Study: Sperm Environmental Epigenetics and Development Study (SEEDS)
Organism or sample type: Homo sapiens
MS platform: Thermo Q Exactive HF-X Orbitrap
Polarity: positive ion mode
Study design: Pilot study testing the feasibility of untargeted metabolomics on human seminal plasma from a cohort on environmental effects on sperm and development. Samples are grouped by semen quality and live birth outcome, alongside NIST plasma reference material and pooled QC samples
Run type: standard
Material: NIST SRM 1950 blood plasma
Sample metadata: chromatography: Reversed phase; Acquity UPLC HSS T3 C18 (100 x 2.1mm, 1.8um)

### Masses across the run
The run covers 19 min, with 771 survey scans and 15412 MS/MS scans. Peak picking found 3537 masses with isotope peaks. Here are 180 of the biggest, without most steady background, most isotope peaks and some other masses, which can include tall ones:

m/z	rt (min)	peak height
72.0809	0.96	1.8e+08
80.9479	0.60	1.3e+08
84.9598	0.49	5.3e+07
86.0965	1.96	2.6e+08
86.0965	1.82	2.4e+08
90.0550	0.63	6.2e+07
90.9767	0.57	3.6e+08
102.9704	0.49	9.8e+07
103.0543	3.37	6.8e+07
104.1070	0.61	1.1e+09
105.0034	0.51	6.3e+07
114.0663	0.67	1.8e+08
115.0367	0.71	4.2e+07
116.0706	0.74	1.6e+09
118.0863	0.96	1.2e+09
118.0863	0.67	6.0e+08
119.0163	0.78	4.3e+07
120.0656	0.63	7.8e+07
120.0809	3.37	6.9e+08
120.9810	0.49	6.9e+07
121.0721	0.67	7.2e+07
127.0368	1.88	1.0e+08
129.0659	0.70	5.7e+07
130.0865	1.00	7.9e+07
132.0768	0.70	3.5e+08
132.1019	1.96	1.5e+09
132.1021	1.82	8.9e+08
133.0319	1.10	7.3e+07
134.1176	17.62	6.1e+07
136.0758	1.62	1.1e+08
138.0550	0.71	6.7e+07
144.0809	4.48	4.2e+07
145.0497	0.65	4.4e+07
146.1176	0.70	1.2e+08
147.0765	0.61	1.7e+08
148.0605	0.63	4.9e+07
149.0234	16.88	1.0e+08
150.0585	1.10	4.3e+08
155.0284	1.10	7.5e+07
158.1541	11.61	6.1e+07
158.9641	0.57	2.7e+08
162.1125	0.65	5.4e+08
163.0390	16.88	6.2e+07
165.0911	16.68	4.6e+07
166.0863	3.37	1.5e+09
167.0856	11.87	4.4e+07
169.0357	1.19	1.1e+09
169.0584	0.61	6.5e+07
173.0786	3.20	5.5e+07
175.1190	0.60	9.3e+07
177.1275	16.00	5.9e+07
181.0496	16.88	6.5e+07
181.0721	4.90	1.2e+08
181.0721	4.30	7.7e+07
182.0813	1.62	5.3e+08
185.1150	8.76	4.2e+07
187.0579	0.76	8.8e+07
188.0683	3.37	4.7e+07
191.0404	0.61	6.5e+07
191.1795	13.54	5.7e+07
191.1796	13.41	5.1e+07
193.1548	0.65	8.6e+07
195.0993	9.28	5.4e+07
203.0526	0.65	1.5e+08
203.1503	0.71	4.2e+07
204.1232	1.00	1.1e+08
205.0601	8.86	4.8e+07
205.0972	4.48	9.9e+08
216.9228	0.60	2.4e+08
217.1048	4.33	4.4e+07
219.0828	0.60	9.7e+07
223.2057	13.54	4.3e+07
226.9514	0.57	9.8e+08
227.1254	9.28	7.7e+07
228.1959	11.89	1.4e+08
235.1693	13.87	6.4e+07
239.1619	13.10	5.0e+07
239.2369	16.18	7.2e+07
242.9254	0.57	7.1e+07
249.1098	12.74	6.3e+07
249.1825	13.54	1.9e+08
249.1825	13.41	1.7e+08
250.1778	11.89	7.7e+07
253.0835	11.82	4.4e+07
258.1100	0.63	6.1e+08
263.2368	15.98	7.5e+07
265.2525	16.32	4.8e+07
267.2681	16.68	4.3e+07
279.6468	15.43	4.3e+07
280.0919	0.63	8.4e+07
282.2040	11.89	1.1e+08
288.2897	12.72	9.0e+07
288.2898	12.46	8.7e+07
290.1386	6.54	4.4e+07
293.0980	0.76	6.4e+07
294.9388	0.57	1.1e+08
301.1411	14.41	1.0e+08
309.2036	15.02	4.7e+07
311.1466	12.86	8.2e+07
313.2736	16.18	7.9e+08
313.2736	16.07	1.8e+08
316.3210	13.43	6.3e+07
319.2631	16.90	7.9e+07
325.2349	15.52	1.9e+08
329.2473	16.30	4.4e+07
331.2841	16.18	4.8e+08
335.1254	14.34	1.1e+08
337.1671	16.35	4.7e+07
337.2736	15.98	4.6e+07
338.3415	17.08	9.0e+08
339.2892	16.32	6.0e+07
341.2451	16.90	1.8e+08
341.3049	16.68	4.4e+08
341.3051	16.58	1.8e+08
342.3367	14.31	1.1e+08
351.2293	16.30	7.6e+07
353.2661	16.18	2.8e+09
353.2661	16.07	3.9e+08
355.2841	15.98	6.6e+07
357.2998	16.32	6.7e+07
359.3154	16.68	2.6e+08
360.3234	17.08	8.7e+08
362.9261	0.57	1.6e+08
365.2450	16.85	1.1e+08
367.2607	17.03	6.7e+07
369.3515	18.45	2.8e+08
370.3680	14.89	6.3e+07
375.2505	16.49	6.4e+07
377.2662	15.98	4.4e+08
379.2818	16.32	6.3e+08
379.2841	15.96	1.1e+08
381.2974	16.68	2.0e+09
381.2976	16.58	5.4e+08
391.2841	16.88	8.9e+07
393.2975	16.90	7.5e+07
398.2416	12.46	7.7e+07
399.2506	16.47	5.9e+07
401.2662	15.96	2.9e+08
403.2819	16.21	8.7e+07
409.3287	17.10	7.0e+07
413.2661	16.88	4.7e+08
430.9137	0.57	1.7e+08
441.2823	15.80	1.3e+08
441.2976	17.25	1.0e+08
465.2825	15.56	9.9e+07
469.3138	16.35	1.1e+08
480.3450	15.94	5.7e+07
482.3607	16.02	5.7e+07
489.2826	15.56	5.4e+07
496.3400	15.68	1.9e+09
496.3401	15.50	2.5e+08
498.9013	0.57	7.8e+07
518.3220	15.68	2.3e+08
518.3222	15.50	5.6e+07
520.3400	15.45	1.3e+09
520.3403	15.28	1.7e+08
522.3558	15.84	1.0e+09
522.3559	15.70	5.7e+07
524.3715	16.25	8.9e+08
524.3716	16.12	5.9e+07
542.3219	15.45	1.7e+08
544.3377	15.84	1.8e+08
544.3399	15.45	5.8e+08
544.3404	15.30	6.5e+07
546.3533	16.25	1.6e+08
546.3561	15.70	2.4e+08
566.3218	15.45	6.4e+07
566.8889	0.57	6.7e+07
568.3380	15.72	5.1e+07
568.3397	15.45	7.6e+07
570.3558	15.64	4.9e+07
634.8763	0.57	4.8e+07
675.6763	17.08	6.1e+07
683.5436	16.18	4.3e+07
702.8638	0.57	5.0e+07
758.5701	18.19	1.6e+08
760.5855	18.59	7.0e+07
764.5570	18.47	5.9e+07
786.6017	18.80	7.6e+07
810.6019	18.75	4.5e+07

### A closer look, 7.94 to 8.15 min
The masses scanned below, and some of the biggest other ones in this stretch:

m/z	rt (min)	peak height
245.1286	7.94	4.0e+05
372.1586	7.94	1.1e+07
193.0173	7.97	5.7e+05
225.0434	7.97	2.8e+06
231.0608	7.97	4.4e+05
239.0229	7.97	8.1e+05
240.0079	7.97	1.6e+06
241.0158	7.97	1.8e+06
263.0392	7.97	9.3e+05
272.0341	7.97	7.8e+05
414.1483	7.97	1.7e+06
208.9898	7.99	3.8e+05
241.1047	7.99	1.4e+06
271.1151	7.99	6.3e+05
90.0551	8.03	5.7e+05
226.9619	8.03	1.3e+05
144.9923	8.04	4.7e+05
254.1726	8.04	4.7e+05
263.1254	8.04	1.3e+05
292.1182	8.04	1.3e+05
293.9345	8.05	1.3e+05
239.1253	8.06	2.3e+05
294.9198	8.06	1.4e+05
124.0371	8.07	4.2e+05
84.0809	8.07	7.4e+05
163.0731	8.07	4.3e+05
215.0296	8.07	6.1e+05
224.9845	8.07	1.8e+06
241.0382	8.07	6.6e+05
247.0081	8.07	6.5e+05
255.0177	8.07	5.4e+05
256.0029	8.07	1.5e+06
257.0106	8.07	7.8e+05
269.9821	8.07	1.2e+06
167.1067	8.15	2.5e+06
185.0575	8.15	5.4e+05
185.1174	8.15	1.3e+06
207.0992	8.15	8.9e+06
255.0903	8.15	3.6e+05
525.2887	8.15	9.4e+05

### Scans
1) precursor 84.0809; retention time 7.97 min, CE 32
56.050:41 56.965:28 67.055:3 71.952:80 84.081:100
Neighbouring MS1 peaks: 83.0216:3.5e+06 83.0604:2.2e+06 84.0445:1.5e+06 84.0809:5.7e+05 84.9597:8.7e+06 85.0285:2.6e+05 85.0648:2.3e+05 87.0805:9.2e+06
Ion formula C5H10N+; adduct and structure open. The spectrum may be mixed.

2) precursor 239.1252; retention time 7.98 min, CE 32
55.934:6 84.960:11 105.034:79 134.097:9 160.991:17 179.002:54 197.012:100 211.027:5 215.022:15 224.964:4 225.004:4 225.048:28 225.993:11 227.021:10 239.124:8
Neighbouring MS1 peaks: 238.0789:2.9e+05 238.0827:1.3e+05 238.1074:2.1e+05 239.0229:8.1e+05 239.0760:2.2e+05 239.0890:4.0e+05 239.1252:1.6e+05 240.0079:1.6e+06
Likely siloxane background ion. A better scan would help confirm this. Confidence 0.93. The spectrum may be mixed.

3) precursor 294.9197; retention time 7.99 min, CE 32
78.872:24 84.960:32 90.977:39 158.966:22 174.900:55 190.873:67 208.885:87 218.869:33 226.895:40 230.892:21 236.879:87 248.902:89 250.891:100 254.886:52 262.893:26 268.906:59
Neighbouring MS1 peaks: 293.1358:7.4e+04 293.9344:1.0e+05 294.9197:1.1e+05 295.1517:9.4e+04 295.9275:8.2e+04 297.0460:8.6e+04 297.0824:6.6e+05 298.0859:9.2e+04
Likely inorganic or metal-containing ion. Confidence 0.80.

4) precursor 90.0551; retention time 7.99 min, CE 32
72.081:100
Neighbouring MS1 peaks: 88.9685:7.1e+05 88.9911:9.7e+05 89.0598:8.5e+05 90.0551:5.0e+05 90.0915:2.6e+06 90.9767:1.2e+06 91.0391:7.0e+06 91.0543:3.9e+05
Best ion formula, uncertain: C3H8NO2+. Much of the strong signal is not assigned to this ion. The spectrum may be mixed.

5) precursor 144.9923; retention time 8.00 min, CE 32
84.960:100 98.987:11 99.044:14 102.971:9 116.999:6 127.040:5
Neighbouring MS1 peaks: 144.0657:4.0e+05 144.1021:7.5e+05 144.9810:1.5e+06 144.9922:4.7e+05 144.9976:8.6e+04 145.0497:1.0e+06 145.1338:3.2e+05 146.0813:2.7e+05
Likely inorganic or metal-containing ion. Confidence 0.80. The spectrum may be mixed.

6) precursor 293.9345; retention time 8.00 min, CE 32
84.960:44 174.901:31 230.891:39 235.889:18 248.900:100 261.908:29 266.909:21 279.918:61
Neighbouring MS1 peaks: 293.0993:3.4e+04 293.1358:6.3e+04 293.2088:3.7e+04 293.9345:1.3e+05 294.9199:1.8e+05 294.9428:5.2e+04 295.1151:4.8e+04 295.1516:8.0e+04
Likely inorganic or metal-containing ion. Confidence 0.80.

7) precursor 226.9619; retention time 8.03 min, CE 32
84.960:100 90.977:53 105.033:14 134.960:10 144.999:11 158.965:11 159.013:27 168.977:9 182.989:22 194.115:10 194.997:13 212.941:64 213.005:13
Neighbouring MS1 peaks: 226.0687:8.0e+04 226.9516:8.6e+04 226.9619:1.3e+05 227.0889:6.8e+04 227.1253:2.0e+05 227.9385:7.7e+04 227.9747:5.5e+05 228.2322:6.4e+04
Likely inorganic or metal-containing ion. Confidence 0.80. The spectrum may be mixed.

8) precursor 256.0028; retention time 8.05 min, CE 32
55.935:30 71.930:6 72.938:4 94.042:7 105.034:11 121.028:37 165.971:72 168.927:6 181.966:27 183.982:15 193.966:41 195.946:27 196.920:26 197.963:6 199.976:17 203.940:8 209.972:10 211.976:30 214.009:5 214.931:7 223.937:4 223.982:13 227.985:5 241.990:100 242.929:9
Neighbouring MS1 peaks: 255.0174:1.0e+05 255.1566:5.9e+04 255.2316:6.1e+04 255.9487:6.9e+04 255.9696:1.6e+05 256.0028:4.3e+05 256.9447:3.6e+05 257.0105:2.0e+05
Likely inorganic or metal-containing ion. Confidence 0.80.

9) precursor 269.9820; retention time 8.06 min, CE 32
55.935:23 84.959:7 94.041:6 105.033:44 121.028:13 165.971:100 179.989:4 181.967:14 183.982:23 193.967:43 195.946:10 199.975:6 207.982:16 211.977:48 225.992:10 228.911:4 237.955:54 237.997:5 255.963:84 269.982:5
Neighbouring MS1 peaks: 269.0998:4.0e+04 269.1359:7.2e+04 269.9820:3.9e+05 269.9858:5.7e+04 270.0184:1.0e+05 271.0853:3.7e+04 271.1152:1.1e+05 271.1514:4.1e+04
Likely inorganic or metal-containing ion. Confidence 0.80.

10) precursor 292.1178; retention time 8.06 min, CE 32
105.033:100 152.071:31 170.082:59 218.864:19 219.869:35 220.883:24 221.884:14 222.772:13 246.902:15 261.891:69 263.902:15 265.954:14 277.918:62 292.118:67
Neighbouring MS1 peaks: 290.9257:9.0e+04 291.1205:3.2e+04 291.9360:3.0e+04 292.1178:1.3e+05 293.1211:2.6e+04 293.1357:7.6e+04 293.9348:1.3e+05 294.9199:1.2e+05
Best ion formula, uncertain: C15H18NO5+. Much of the strong signal is not assigned to this ion.

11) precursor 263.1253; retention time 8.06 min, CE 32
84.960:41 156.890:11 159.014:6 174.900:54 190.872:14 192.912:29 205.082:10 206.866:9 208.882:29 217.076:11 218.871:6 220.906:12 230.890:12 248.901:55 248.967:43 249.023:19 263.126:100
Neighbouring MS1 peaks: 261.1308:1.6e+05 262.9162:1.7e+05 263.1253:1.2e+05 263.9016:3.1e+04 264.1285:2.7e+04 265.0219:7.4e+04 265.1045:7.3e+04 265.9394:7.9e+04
Likely inorganic or metal-containing ion. Confidence 0.80. The spectrum may be mixed.

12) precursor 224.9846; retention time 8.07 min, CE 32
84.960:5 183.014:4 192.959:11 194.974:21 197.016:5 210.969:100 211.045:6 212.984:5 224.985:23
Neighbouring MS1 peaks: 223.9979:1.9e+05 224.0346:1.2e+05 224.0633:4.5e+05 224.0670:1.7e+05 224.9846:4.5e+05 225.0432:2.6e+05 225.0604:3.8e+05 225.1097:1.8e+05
Likely inorganic or metal-containing ion. Confidence 0.80. The spectrum may be mixed.

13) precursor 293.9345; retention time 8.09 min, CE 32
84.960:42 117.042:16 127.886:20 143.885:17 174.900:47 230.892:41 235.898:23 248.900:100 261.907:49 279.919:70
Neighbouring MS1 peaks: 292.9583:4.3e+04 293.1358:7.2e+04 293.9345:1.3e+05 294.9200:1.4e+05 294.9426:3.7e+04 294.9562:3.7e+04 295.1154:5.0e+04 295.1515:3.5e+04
Likely inorganic or metal-containing ion. Confidence 0.80.

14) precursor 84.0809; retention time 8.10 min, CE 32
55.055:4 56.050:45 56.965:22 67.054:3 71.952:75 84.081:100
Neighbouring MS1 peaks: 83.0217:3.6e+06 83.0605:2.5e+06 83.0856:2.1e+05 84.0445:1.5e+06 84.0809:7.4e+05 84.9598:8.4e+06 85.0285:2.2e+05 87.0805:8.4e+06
Ion formula C5H10N+; adduct and structure open. The spectrum may be mixed.

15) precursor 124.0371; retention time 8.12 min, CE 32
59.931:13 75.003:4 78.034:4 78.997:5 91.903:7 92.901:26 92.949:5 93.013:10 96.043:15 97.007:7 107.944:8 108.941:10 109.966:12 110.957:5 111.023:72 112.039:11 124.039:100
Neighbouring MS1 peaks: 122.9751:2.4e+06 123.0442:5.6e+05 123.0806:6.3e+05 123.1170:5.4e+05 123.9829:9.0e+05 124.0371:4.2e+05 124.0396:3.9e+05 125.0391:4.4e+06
No confident match or formula. The spectrum may be mixed.

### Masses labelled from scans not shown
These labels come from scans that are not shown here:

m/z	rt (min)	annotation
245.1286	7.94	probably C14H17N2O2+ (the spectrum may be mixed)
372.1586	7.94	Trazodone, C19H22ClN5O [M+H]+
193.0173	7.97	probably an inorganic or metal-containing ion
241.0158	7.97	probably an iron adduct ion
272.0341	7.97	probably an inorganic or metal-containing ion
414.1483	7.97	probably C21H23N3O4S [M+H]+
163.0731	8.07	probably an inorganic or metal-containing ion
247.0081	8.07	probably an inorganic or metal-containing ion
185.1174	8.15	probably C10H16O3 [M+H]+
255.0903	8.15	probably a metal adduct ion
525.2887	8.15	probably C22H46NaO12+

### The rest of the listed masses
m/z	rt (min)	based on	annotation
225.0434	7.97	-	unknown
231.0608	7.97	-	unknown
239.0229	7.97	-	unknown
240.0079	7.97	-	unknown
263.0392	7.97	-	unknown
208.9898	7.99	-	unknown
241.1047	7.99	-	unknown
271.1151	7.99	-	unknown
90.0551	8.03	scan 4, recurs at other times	tentatively C3H8NO2+ (the spectrum may be mixed) (perhaps background, or a peak's tail)
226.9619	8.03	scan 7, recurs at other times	probably an inorganic or metal-containing ion (perhaps background, or a peak's tail)
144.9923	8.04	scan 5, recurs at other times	probably an inorganic or metal-containing ion (perhaps background, or a peak's tail)
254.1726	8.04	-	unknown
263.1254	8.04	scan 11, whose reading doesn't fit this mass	unknown
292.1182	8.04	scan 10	tentatively C15H18NO5+ (the spectrum may be mixed)
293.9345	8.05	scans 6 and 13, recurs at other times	probably an inorganic or metal-containing ion (perhaps background, or a peak's tail)
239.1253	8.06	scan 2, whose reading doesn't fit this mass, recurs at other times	unknown (perhaps background, or a peak's tail)
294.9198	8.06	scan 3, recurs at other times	probably an inorganic or metal-containing ion (perhaps background, or a peak's tail)
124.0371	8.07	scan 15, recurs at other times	unknown (perhaps background, or a peak's tail)
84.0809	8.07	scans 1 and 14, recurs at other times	probably C5H10N+ (the spectrum may be mixed) (perhaps background, or a peak's tail)
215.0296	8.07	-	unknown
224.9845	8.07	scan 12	probably an inorganic or metal-containing ion
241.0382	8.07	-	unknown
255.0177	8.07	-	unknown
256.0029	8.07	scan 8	probably an inorganic or metal-containing ion
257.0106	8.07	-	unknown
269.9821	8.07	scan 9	probably an inorganic or metal-containing ion
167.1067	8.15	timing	probably [M+H-H2O]+ of the molecule that gives 185.1174 (C10H16O3)
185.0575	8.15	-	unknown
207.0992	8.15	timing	probably [M+Na]+ of the molecule that gives 185.1174 (C10H16O3)

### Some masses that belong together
- At 8.15 min, 3 masses probably come from one molecule, C10H16O3: 185.1174 [M+H]+, 207.0992 [M+Na]+ and 167.1067 [M+H-H2O]+.